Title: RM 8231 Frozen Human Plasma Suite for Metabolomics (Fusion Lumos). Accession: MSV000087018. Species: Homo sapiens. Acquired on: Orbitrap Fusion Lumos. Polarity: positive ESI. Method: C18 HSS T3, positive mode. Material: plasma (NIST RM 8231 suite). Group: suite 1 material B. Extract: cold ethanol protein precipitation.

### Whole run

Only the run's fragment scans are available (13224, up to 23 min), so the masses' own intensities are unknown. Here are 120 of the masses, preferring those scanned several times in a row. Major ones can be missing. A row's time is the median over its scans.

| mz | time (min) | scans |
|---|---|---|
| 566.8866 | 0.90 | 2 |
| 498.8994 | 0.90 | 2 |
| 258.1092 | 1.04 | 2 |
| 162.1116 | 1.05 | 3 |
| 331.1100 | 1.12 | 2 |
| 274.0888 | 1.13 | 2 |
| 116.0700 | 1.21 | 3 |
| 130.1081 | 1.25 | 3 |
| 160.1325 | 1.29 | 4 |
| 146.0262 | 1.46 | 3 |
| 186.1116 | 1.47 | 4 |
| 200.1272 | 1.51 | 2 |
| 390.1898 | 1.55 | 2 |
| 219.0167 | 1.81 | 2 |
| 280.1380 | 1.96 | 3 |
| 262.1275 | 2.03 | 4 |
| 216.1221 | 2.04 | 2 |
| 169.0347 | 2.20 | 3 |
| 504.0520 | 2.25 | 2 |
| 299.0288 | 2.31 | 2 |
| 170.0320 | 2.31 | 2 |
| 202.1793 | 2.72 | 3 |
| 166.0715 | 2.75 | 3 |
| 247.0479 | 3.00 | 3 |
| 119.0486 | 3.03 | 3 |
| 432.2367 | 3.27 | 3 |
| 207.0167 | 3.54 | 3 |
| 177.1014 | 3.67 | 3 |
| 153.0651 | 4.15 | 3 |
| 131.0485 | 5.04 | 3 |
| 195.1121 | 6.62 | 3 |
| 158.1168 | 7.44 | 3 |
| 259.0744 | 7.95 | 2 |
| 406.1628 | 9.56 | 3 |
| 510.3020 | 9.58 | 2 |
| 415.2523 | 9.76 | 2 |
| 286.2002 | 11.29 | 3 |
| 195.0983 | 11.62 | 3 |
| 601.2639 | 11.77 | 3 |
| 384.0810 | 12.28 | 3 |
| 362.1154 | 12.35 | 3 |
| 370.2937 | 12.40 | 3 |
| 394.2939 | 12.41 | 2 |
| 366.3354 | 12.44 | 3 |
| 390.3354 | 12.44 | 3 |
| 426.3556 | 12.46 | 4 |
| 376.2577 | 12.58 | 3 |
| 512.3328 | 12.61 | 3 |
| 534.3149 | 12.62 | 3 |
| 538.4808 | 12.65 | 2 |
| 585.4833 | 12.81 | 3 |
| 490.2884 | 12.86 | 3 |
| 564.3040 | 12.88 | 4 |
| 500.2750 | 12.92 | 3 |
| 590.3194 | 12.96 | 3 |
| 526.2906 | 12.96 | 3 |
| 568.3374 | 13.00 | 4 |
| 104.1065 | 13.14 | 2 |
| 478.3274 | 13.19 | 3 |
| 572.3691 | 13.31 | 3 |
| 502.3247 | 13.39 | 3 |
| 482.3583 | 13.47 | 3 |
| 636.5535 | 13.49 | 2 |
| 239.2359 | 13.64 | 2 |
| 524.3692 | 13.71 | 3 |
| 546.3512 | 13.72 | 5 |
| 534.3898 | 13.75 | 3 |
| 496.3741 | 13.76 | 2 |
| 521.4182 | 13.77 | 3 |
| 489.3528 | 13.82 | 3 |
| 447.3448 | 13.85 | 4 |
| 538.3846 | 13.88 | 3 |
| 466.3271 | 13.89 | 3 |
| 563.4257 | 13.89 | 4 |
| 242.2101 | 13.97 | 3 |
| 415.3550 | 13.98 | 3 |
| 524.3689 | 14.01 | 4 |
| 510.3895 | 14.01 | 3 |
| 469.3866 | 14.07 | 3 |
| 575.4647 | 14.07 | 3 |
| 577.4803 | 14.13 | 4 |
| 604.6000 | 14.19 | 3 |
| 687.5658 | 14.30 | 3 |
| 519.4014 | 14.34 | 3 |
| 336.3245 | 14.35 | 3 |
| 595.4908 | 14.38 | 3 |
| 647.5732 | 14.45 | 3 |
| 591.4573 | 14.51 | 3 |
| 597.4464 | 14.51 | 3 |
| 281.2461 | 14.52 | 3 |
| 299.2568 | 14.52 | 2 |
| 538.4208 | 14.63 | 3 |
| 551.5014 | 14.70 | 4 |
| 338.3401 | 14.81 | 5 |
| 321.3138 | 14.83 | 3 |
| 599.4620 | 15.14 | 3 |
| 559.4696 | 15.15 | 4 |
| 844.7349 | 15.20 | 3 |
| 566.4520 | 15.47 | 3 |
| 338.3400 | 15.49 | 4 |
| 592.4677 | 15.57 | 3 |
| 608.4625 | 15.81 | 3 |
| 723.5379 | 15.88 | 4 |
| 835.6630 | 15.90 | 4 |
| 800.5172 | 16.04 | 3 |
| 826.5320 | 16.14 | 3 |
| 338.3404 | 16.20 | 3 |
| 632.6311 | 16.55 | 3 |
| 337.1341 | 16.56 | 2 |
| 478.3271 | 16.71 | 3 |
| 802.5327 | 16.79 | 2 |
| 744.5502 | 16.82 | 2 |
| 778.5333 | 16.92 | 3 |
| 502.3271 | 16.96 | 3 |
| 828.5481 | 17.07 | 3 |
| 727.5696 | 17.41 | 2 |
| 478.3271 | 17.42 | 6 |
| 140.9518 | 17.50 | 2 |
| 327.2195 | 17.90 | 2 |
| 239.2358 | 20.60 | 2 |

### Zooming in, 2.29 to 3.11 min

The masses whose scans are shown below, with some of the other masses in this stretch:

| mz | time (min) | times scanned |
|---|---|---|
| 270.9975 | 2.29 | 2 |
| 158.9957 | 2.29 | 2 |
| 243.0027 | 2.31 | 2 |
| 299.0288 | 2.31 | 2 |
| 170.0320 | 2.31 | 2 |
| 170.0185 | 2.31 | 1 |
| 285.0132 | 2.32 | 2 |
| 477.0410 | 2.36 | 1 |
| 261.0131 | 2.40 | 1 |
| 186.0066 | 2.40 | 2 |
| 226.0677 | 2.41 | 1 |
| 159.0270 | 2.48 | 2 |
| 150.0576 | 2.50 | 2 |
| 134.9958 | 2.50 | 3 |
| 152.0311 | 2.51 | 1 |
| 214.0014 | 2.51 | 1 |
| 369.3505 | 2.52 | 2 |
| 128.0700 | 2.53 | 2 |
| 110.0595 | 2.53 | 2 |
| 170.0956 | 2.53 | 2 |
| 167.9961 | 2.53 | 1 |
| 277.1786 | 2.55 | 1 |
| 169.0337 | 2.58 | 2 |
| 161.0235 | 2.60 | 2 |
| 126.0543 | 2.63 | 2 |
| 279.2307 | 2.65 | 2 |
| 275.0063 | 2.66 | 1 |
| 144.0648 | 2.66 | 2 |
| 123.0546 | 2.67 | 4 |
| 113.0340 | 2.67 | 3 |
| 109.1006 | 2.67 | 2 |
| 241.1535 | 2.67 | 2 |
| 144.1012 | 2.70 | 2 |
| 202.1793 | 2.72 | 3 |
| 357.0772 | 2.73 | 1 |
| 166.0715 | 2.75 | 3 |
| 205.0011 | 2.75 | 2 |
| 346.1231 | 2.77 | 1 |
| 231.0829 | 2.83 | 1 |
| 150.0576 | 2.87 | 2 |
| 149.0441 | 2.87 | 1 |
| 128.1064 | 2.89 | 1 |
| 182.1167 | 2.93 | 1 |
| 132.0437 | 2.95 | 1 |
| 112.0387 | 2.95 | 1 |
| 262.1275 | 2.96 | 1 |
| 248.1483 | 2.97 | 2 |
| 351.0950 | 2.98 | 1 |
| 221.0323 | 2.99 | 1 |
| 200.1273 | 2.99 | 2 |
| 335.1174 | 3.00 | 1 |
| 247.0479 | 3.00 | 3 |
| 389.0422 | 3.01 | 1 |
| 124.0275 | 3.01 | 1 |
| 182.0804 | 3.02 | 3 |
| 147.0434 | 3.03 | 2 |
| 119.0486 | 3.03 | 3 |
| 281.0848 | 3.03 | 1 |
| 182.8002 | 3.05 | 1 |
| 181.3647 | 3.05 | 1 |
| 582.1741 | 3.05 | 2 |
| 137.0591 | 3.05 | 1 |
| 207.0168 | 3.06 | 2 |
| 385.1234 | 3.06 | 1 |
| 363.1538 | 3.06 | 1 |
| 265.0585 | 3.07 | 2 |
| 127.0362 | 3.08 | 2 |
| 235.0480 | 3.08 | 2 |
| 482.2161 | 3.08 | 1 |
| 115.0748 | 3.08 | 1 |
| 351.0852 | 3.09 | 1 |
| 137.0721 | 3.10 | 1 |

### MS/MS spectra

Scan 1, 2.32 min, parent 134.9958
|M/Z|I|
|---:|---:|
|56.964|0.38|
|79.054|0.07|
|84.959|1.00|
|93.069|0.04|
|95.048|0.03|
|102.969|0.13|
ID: Probably not a sample metabolite as such: calcium adduct ion, CaC2H7O4+. (p = 0.78)

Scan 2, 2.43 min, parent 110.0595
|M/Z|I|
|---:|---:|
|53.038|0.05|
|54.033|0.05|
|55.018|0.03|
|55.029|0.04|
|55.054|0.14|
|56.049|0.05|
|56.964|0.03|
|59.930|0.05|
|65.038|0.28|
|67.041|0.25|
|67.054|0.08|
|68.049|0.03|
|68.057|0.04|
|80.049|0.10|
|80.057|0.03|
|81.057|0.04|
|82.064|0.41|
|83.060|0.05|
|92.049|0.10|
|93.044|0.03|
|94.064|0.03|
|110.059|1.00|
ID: Composition C6H8NO+; not identified further. (p = 1.00).
Peak formulas, by exact mass:
- 53.038: C4H5+ (C2H3NO lost)
- 54.033: C3H4N+ (C3H4O lost)
- 55.018: C3H3O+ (C3H5N lost)
- 55.054: C4H7+ (C2HNO lost)
- 56.049: C3H6N+ (C3H2O lost)
- 65.038: C5H5+ (CH3NO lost)
- 67.054: C5H7+ (HNCO lost)
- 68.049: C4H6N+ (C2H2O lost)
- 80.049: C5H6N+ (CH2O lost)
- 82.064: C5H8N+ (CO lost)
- 92.049: C6H6N+ (H2O lost)
- 110.059: C6H8NO+ (precursor)

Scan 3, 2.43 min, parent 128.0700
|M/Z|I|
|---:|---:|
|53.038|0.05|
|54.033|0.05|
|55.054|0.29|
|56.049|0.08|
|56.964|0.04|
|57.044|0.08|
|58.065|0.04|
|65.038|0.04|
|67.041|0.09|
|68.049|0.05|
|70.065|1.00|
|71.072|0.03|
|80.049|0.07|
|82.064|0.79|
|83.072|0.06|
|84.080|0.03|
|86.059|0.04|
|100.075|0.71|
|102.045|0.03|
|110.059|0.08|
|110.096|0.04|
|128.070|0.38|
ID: Composition C6H10NO2+; not identified further. (p = 0.99).
Peak formulas, by exact mass:
- 53.038: C4H5+ (C2H5NO2 lost)
- 54.033: C3H4N+ (C3H6O2 lost)
- 55.054: C4H7+ (C2H3NO2 lost)
- 56.049: C3H6N+ (C3H4O2 lost)
- 68.049: C4H6N+ (C2H4O2 lost)
- 70.065: C4H8N+ (C2H2O2 lost)
- 80.049: C5H6N+ (CH4O2 lost)
- 82.064: C5H8N+ (CH2O2 lost)
- 100.075: C5H10NO+ (CO lost)
- 110.059: C6H8NO+ (H2O lost)
- 128.070: C6H10NO2+ (precursor)

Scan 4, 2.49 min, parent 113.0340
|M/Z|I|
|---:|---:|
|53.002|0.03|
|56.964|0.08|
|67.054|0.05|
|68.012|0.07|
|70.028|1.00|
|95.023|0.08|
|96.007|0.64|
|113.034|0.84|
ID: Ion C4H5N2O2+, likely [M+H]+ of C4H4N2O2; structure open. (p = 0.98). Class: Diazines.
Structure candidates for C4H4N2O2 [M+H]+, most likely first:
- Uracil, O=c1cc[nH]c(=O)[nH]1 (0.41)
- something else (0.59)
Peak formulas, by exact mass:
- 68.012: C3H2NO+ (CH3NO lost)
- 70.028: C3H4NO+ (HNCO lost)
- 95.023: C4H3N2O+ (H2O lost)
- 96.007: C4H2NO2+ (NH3 lost)
- 113.034: C4H5N2O2+ (precursor)

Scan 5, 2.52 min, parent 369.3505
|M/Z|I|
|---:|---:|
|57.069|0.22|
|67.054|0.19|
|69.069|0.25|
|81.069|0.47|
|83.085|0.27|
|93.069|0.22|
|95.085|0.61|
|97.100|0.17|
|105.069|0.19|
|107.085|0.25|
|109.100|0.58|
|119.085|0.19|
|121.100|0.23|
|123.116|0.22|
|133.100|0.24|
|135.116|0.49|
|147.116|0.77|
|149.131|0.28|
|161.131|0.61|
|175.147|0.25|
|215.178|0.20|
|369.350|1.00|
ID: Composition C27H45+; not identified further. (p = 1.00). Class: Steroids and steroid derivatives.
Peak formulas, by exact mass:
- 57.069: C4H9+
- 67.054: C5H7+
- 69.069: C5H9+
- 81.069: C6H9+
- 83.085: C6H11+
- 93.069: C7H9+
- 95.085: C7H11+
- 97.100: C7H13+
- 105.069: C8H9+
- 107.085: C8H11+
- 109.100: C8H13+
- 119.085: C9H11+
- 121.100: C9H13+
- 123.116: C9H15+
- 133.100: C10H13+
- 135.116: C10H15+
- 147.116: C11H15+
- 149.131: C11H17+
- 161.131: C12H17+
- 175.147: C13H19+
- 215.178: C16H23+
- 369.350: C27H45+ (precursor)

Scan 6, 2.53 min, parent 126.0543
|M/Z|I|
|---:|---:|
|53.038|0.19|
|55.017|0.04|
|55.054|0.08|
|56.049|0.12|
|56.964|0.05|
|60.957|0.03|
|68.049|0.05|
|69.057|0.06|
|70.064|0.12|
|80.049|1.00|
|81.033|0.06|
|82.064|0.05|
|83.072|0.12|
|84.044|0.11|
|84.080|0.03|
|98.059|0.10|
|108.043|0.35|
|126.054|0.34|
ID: Composition C6H8NO2+; not identified further. (p = 1.00).
Peak formulas, by exact mass:
- 53.038: C4H5+ (C2H3NO2 lost)
- 55.054: C4H7+ (C2HNO2 lost)
- 56.049: C3H6N+ (C3H2O2 lost)
- 68.049: C4H6N+ (C2H2O2 lost)
- 70.064: C4H8N+ (C2O2 lost)
- 80.049: C5H6N+ (CH2O2 lost)
- 81.033: C5H5O+ (CH3NO lost)
- 82.064: C5H8N+ (CO2 lost)
- 84.044: C4H6NO+ (C2H2O lost)
- 98.059: C5H8NO+ (CO lost)
- 108.043: C6H6NO+ (H2O lost)
- 126.054: C6H8NO2+ (precursor)

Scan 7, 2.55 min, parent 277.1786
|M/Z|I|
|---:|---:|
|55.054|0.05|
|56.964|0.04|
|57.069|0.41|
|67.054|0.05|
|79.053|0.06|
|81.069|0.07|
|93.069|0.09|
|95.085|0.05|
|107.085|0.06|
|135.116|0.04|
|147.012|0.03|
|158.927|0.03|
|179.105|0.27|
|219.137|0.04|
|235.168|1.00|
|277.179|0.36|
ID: Composition C17H25O3+; not identified further. (p = 1.00).
Peak formulas, by exact mass:
- 55.054: C4H7+
- 57.069: C4H9+
- 67.054: C5H7+
- 79.053: C6H7+
- 81.069: C6H9+
- 93.069: C7H9+
- 95.085: C7H11+
- 107.085: C8H11+
- 135.116: C10H15+
- 179.105: C11H15O2+ (C6H10O lost)
- 235.168: C15H23O2+ (C2H2O lost)
- 277.179: C17H25O3+ (precursor)

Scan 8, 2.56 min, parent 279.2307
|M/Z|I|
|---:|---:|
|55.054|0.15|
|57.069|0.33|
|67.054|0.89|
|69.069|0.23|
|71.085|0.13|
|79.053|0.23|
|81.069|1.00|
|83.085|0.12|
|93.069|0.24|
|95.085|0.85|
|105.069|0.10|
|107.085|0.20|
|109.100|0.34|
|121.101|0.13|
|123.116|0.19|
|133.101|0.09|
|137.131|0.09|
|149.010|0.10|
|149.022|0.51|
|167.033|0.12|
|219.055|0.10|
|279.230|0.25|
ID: Composition C18H31O2+; not identified further. (p = 1.00). Class: Fatty Acyls.
Peak formulas, by exact mass:
- 55.054: C4H7+
- 57.069: C4H9+
- 67.054: C5H7+
- 69.069: C5H9+
- 71.085: C5H11+
- 79.053: C6H7+
- 81.069: C6H9+
- 83.085: C6H11+
- 93.069: C7H9+
- 95.085: C7H11+
- 105.069: C8H9+
- 107.085: C8H11+
- 109.100: C8H13+
- 121.101: C9H13+
- 123.116: C9H15+
- 133.101: C10H13+
- 137.131: C10H17+
- 279.230: C18H31O2+ (precursor)

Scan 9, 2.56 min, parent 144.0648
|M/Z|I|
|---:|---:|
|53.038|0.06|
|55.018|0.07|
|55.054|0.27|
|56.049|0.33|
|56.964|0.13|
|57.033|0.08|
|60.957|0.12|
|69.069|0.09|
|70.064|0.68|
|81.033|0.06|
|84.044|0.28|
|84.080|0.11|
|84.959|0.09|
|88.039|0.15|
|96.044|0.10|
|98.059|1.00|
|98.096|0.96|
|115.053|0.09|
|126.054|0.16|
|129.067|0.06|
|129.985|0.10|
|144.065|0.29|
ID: Composition C6H10NO3+; not identified further. (p = 0.95).
Peak formulas, by exact mass:
- 53.038: C4H5+ (C2H5NO3 lost)
- 55.018: C3H3O+ (C3H7NO2 lost)
- 55.054: C4H7+ (C2H3NO3 lost)
- 56.049: C3H6N+ (C3H4O3 lost)
- 57.033: C3H5O+ (C3H5NO2 lost)
- 69.069: C5H9+ (CHNO3 lost)
- 70.064: C4H8N+ (C2H2O3 lost)
- 81.033: C5H5O+ (CH5NO2 lost)
- 84.044: C4H6NO+ (C2H4O2 lost)
- 88.039: C3H6NO2+ (C3H4O lost)
- 96.044: C5H6NO+ (CH4O2 lost)
- 98.059: C5H8NO+ (CH2O2 lost)
- 126.054: C6H8NO2+ (H2O lost)
- 144.065: C6H10NO3+ (precursor)

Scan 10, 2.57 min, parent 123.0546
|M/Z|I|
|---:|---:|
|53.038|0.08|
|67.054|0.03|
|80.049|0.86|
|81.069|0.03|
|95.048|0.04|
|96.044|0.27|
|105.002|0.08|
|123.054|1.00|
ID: C6H6N2O, seen as [M+H]+. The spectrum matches Nicotinamide, NC(=O)c1cccnc1 (MSI level 2). Ambiguous: Isonicotinamide (NC(=O)c1ccncc1) fits too. Class: Pyridines and derivatives.
Peak formulas, by exact mass:
- 53.038: C4H5+ (C2H2N2O lost)
- 80.049: C5H6N+ (HNCO lost)
- 96.044: C5H6NO+ (HCN lost)
- 123.054: C6H7N2O+ (precursor)

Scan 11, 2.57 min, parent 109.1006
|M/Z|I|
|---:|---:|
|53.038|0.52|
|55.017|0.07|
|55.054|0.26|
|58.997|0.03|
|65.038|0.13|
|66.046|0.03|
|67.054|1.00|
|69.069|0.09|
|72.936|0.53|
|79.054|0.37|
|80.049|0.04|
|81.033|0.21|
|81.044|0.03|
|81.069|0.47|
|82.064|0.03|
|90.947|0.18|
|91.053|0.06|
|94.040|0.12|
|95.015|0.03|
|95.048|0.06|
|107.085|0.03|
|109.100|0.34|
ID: Composition C8H13+; not identified further. (p = 0.99).
Peak formulas, by exact mass:
- 53.038: C4H5+ (C4H8 lost)
- 55.054: C4H7+ (C4H6 lost)
- 65.038: C5H5+ (C3H8 lost)
- 67.054: C5H7+ (C3H6 lost)
- 69.069: C5H9+ (C3H4 lost)
- 79.054: C6H7+ (C2H6 lost)
- 81.069: C6H9+ (C2H4 lost)
- 109.100: C8H13+ (precursor)

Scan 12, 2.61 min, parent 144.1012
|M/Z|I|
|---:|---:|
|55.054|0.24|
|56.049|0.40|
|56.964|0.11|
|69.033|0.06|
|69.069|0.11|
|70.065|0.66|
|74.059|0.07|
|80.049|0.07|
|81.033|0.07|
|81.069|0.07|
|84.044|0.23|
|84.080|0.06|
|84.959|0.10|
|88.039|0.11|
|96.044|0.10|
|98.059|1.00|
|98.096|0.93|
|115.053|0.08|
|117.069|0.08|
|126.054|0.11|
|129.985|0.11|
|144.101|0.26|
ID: Composition C7H14NO2+; not identified further. (p = 0.99).
Peak formulas, by exact mass:
- 55.054: C4H7+ (C3H7NO2 lost)
- 56.049: C3H6N+ (C4H8O2 lost)
- 69.033: C4H5O+ (C3H9NO lost)
- 69.069: C5H9+ (C2H5NO2 lost)
- 70.065: C4H8N+ (C3H6O2 lost)
- 74.059: C3H8NO+ (C4H6O lost)
- 80.049: C5H6N+
- 81.033: C5H5O+
- 81.069: C6H9+ (CH5NO2 lost)
- 84.044: C4H6NO+ (C3H8O lost)
- 84.080: C5H10N+ (C2H4O2 lost)
- 88.039: C3H6NO2+ (C4H8 lost)
- 96.044: C5H6NO+
- 98.059: C5H8NO+ (C2H6O lost)
- 98.096: C6H12N+ (CH2O2 lost)
- 144.101: C7H14NO2+ (precursor)

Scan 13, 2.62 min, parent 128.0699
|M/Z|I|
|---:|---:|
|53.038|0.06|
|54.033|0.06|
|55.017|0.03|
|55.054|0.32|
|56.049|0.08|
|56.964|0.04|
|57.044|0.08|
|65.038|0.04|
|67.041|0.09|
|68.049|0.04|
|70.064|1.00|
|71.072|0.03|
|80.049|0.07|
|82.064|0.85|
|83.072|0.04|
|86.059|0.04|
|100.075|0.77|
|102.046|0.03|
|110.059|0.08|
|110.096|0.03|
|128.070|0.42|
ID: Composition C6H10NO2+; not identified further. (p = 0.99).
Peak formulas, by exact mass:
- 53.038: C4H5+ (C2H5NO2 lost)
- 54.033: C3H4N+ (C3H6O2 lost)
- 55.054: C4H7+ (C2H3NO2 lost)
- 56.049: C3H6N+ (C3H4O2 lost)
- 68.049: C4H6N+ (C2H4O2 lost)
- 70.064: C4H8N+ (C2H2O2 lost)
- 80.049: C5H6N+ (CH4O2 lost)
- 82.064: C5H8N+ (CH2O2 lost)
- 86.059: C4H8NO+ (C2H2O lost)
- 100.075: C5H10NO+ (CO lost)
- 110.059: C6H8NO+ (H2O lost)
- 128.070: C6H10NO2+ (precursor)

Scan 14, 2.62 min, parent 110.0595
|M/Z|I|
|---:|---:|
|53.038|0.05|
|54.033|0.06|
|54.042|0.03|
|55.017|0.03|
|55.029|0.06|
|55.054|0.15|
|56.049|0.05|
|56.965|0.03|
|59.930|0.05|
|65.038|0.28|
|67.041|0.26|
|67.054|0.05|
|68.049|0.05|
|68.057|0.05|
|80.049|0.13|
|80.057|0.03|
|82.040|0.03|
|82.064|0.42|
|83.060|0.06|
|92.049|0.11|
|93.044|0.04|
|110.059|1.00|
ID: Composition C6H8NO+; not identified further. May be an in-source fragment. (p = 1.00).
Peak formulas, by exact mass:
- 53.038: C4H5+ (C2H3NO lost)
- 54.033: C3H4N+ (C3H4O lost)
- 55.017: C3H3O+ (C3H5N lost)
- 55.054: C4H7+ (C2HNO lost)
- 56.049: C3H6N+ (C3H2O lost)
- 65.038: C5H5+ (CH3NO lost)
- 67.054: C5H7+ (HNCO lost)
- 68.049: C4H6N+ (C2H2O lost)
- 80.049: C5H6N+ (CH2O lost)
- 82.064: C5H8N+ (CO lost)
- 92.049: C6H6N+ (H2O lost)
- 110.059: C6H8NO+ (precursor)

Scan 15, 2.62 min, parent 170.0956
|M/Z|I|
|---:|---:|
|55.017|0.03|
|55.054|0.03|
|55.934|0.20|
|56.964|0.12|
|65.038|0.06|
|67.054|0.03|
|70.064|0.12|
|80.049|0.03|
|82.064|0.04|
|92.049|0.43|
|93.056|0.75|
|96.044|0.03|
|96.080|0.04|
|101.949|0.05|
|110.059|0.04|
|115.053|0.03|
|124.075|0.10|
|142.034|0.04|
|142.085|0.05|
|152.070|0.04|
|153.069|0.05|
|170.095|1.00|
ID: Composition C12H12N+; not identified further. (p = 1.00). Class: Benzene and substituted derivatives.
Peak formulas, by exact mass:
- 55.054: C4H7+
- 65.038: C5H5+
- 67.054: C5H7+
- 70.064: C4H8N+
- 82.064: C5H8N+ (C7H4 lost)
- 92.049: C6H6N+ (C6H6 lost)
- 93.056: C6H7N+•
- 153.069: C12H9+ (NH3 lost)
- 170.095: C12H12N+ (precursor)

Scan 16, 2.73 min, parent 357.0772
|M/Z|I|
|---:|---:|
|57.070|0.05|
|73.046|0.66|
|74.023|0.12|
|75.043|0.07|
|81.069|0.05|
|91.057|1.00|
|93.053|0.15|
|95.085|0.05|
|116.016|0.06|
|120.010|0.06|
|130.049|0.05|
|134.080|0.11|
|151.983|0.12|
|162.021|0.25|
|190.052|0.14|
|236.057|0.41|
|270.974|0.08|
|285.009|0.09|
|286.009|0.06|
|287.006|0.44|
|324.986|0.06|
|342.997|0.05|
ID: Ion C11H21N2O7S2+, likely [M+H]+ of C11H20N2O7S2; structure open. (p = 0.97). Class: Carboxylic acids and derivatives.
Peak formulas, by exact mass:
- 57.070: C4H9+
- 74.023: C2H4NO2+
- 75.043: C3H7O2+
- 81.069: C6H9+
- 91.057: C4H11S+
- 93.053: C3H9O3+
- 95.085: C7H11+
- 116.016: C4H6NOS+
- 120.010: C3H6NO2S+
- 130.049: C5H8NO3+
- 134.080: C5H12NO3+
- 151.983: C3H6NO2S2+
- 162.021: C5H8NO3S+
- 190.052: C7H12NO3S+
- 236.057: C8H14NO5S+

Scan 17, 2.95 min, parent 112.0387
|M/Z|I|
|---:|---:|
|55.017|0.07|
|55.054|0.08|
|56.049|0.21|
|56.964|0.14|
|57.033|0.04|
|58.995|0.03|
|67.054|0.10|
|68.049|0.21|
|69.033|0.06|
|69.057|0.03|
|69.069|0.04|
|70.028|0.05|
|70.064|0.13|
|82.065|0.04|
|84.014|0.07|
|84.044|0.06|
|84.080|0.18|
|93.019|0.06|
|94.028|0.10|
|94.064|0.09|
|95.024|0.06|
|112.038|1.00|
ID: Ion C5H6NO2+, likely [M+H]+ of C5H5NO2; structure open.

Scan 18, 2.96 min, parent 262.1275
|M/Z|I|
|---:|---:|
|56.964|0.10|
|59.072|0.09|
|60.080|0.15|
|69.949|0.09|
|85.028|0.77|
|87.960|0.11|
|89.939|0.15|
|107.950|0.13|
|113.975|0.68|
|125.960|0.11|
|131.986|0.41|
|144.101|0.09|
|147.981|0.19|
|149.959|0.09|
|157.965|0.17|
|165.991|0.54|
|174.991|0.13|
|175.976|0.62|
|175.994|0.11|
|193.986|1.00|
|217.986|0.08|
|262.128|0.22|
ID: acylcarnitine; CAR 4:1;O2; C11H19NO6; [M+H]+.
Peak formulas, by exact mass:
- 60.080: C3H10N+
- 85.028: C4H5O2+
- 144.101: C7H14NO2+
- 262.128: C11H20NO6+ (precursor)

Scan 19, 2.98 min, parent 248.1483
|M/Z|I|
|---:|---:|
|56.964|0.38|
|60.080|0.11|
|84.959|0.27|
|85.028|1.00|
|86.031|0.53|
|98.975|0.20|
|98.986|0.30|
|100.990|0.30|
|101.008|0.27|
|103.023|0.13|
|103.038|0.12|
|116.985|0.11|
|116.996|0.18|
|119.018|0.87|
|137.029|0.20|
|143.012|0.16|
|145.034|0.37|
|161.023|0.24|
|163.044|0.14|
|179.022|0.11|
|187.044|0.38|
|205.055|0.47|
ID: Fragments are those of a acylcarnitine. Mass fits CAR 4:0;O, C11H21NO5, as [M+H]+.
Peak formulas, by exact mass:
- 60.080: C3H10N+
- 85.028: C4H5O2+
- 103.038: C4H7O3+

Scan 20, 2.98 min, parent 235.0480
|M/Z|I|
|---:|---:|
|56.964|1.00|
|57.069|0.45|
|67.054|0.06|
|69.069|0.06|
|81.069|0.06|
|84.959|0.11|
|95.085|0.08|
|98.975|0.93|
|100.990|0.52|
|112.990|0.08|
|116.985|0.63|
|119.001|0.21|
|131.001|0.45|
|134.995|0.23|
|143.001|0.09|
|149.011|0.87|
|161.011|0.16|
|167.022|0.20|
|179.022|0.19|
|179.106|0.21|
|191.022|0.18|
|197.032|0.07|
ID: Probably not a sample metabolite as such: calcium adduct ion, CaC7H15O6+. (p = 0.60)

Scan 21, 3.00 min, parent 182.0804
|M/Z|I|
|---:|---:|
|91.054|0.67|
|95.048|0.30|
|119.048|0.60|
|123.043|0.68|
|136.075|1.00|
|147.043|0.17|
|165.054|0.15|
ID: Level 2: Tyrosine | C9H11NO3 | [M+H]+ | NC(Cc1ccc(O)cc1)C(=O)O. Compound class: Organic acids and derivatives > Carboxylic acids and derivatives.
Peak formulas, by exact mass:
- 91.054: C7H7+ (C2H5NO3 lost)
- 95.048: C6H7O+ (C3H5NO2 lost)
- 119.048: C8H7O+ (CH5NO2 lost)
- 123.043: C7H7O2+ (C2H5NO lost)
- 136.075: C8H10NO+ (CH2O2 lost)
- 147.043: C9H7O2+ (H2O + NH3 lost)
- 165.054: C9H9O3+ (NH3 lost)

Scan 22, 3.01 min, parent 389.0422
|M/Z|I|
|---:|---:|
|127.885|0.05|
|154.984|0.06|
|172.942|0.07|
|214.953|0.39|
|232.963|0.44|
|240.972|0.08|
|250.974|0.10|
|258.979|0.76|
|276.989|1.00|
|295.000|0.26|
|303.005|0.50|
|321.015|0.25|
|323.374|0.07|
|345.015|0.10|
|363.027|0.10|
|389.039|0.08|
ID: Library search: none. Formula candidates: C11H14N2NaO12+, score 0.11.

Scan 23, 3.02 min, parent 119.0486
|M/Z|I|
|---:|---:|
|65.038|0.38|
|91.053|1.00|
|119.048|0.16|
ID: Composition C8H7O+; not identified further. (p = 1.00).
Peak formulas, by exact mass:
- 65.038: C5H5+ (C3H2O lost)
- 91.053: C7H7+ (CO lost)
- 119.048: C8H7O+ (precursor)

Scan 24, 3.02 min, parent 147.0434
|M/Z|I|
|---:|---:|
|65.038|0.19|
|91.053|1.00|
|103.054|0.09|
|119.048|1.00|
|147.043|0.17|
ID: Composition C9H7O2+; not identified further. May be an in-source fragment. (p = 1.00).
Peak formulas, by exact mass:
- 65.038: C5H5+ (C4H2O2 lost)
- 91.053: C7H7+ (C2O2 lost)
- 103.054: C8H7+ (CO2 lost)
- 119.048: C8H7O+ (CO lost)
- 147.043: C9H7O2+ (precursor)

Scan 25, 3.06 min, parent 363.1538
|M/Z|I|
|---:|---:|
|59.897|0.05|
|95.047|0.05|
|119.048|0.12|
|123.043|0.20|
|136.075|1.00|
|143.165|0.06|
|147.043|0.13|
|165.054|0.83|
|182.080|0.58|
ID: Comes out with scan 21, and the two masses fit one molecule, C9H11NO3, as [M+H]+ there and [2M+H]+ here. So this ion is probably C18H23N2O6+.
Peak formulas, by exact mass:
- 119.048: C8H7O+
- 123.043: C7H7O2+
- 136.075: C8H10NO+
- 147.043: C9H7O2+
- 165.054: C9H9O3+
- 182.080: C9H12NO3+

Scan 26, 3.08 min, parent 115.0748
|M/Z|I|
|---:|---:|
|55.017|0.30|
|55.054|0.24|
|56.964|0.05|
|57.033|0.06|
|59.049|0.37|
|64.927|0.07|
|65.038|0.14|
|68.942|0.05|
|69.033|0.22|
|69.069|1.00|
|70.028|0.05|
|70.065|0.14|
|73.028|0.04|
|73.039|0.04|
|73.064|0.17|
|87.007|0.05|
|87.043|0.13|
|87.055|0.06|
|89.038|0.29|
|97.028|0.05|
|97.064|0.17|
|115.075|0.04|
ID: Best formula C6H10O2 as [M+H]+; not identified further.
Peak formulas, by exact mass:
- 55.017: C3H3O+ (C3H8O lost)
- 55.054: C4H7+ (C2H4O2 lost)
- 57.033: C3H5O+ (C3H6O lost)
- 59.049: C3H7O+ (C3H4O lost)
- 65.038: C5H5+
- 69.033: C4H5O+ (C2H6O lost)
- 69.069: C5H9+ (CH2O2 lost)
- 73.064: C4H9O+ (C2H2O lost)
- 87.043: C4H7O2+ (C2H4 lost)
- 97.064: C6H9O+ (H2O lost)
- 115.075: C6H11O2+ (precursor)

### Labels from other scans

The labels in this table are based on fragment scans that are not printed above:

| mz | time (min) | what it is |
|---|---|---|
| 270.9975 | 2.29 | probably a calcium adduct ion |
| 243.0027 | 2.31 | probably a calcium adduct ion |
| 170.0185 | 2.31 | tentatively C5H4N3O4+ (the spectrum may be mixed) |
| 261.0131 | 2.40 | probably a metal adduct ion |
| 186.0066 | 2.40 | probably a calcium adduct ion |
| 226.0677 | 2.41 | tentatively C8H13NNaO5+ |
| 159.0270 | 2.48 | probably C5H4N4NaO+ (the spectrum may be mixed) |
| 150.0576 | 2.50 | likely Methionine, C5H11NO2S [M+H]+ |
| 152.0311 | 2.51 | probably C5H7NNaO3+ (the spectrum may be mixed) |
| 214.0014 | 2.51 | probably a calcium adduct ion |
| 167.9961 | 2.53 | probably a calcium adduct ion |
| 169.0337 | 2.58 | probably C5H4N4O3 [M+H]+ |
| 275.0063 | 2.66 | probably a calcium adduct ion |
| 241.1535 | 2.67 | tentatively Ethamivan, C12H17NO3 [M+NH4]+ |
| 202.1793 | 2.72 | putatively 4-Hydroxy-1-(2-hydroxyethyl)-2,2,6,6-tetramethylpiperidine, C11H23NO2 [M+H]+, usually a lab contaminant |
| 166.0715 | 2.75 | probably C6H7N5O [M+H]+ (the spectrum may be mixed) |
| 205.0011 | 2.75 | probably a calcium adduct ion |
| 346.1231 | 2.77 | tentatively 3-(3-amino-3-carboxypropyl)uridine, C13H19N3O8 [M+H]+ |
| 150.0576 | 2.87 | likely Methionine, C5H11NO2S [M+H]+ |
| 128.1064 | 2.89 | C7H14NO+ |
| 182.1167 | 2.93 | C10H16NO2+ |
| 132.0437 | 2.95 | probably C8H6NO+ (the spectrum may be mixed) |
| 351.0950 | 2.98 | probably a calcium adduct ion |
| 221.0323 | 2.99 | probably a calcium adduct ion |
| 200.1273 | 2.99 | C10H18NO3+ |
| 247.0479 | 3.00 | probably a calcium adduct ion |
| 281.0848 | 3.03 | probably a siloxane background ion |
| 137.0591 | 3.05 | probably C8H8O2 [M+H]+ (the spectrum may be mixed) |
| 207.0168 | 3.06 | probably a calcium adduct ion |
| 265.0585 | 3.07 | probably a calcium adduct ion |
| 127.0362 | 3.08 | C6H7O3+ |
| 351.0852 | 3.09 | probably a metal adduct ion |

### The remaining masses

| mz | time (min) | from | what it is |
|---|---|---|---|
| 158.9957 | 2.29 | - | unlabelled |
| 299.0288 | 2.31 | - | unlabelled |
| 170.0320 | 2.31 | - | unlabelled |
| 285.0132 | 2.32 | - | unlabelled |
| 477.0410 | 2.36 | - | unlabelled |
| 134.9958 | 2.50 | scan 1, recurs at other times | probably a calcium adduct ion (perhaps background, or a peak's tail) |
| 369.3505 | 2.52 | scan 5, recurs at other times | C27H45+ (perhaps background, or a peak's tail) |
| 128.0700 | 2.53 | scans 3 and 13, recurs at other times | C6H10NO2+ (perhaps background, or a peak's tail) |
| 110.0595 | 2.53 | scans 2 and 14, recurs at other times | C6H8NO+ (perhaps background, or a peak's tail) |
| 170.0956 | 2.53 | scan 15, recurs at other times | C12H12N+ (perhaps background, or a peak's tail) |
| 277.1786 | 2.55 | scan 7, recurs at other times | C17H25O3+ (perhaps background, or a peak's tail) |
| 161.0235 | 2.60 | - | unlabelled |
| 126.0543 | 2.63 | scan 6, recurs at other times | C6H8NO2+ (perhaps background, or a peak's tail) |
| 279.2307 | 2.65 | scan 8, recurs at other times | C18H31O2+ (perhaps background, or a peak's tail) |
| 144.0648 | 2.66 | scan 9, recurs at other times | C6H10NO3+ (perhaps background, or a peak's tail) |
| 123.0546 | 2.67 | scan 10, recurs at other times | putatively Nicotinamide or an isomer, C6H6N2O [M+H]+ (perhaps background, or a peak's tail) |
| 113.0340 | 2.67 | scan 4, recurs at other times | probably C4H4N2O2 [M+H]+ (perhaps background, or a peak's tail) |
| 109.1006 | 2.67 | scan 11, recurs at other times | C8H13+ (perhaps background, or a peak's tail) |
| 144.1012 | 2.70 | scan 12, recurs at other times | C7H14NO2+ (perhaps background, or a peak's tail) |
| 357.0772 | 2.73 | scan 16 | probably C11H20N2O7S2 [M+H]+ |
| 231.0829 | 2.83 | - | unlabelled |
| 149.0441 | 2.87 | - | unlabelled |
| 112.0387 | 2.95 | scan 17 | probably C5H5NO2 [M+H]+ |
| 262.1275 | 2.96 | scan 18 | CAR 4:1;O2, C11H19NO6 [M+H]+ |
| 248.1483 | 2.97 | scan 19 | CAR 4:0;O, C11H21NO5 [M+H]+ |
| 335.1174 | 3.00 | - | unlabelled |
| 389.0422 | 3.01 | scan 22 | unlabelled |
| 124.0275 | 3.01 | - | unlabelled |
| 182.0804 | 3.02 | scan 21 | putatively Tyrosine, C9H11NO3 [M+H]+ |
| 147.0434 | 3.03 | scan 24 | C9H7O2+ |
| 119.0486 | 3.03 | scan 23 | C8H7O+ |
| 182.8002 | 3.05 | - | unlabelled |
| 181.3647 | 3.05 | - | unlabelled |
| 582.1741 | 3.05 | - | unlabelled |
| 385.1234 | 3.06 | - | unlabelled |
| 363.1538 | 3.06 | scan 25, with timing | probably [2M+H]+ of the molecule that gives 182.0804 (putatively Tyrosine) |
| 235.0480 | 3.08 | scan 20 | probably a calcium adduct ion |
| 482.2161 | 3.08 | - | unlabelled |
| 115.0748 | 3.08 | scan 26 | probably C6H10O2 [M+H]+ |
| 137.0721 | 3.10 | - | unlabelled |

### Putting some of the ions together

- At 3.02 min, 2 masses probably come from one molecule, putatively Tyrosine (C9H11NO3): 182.0804 [M+H]+ and 363.1538 [2M+H]+.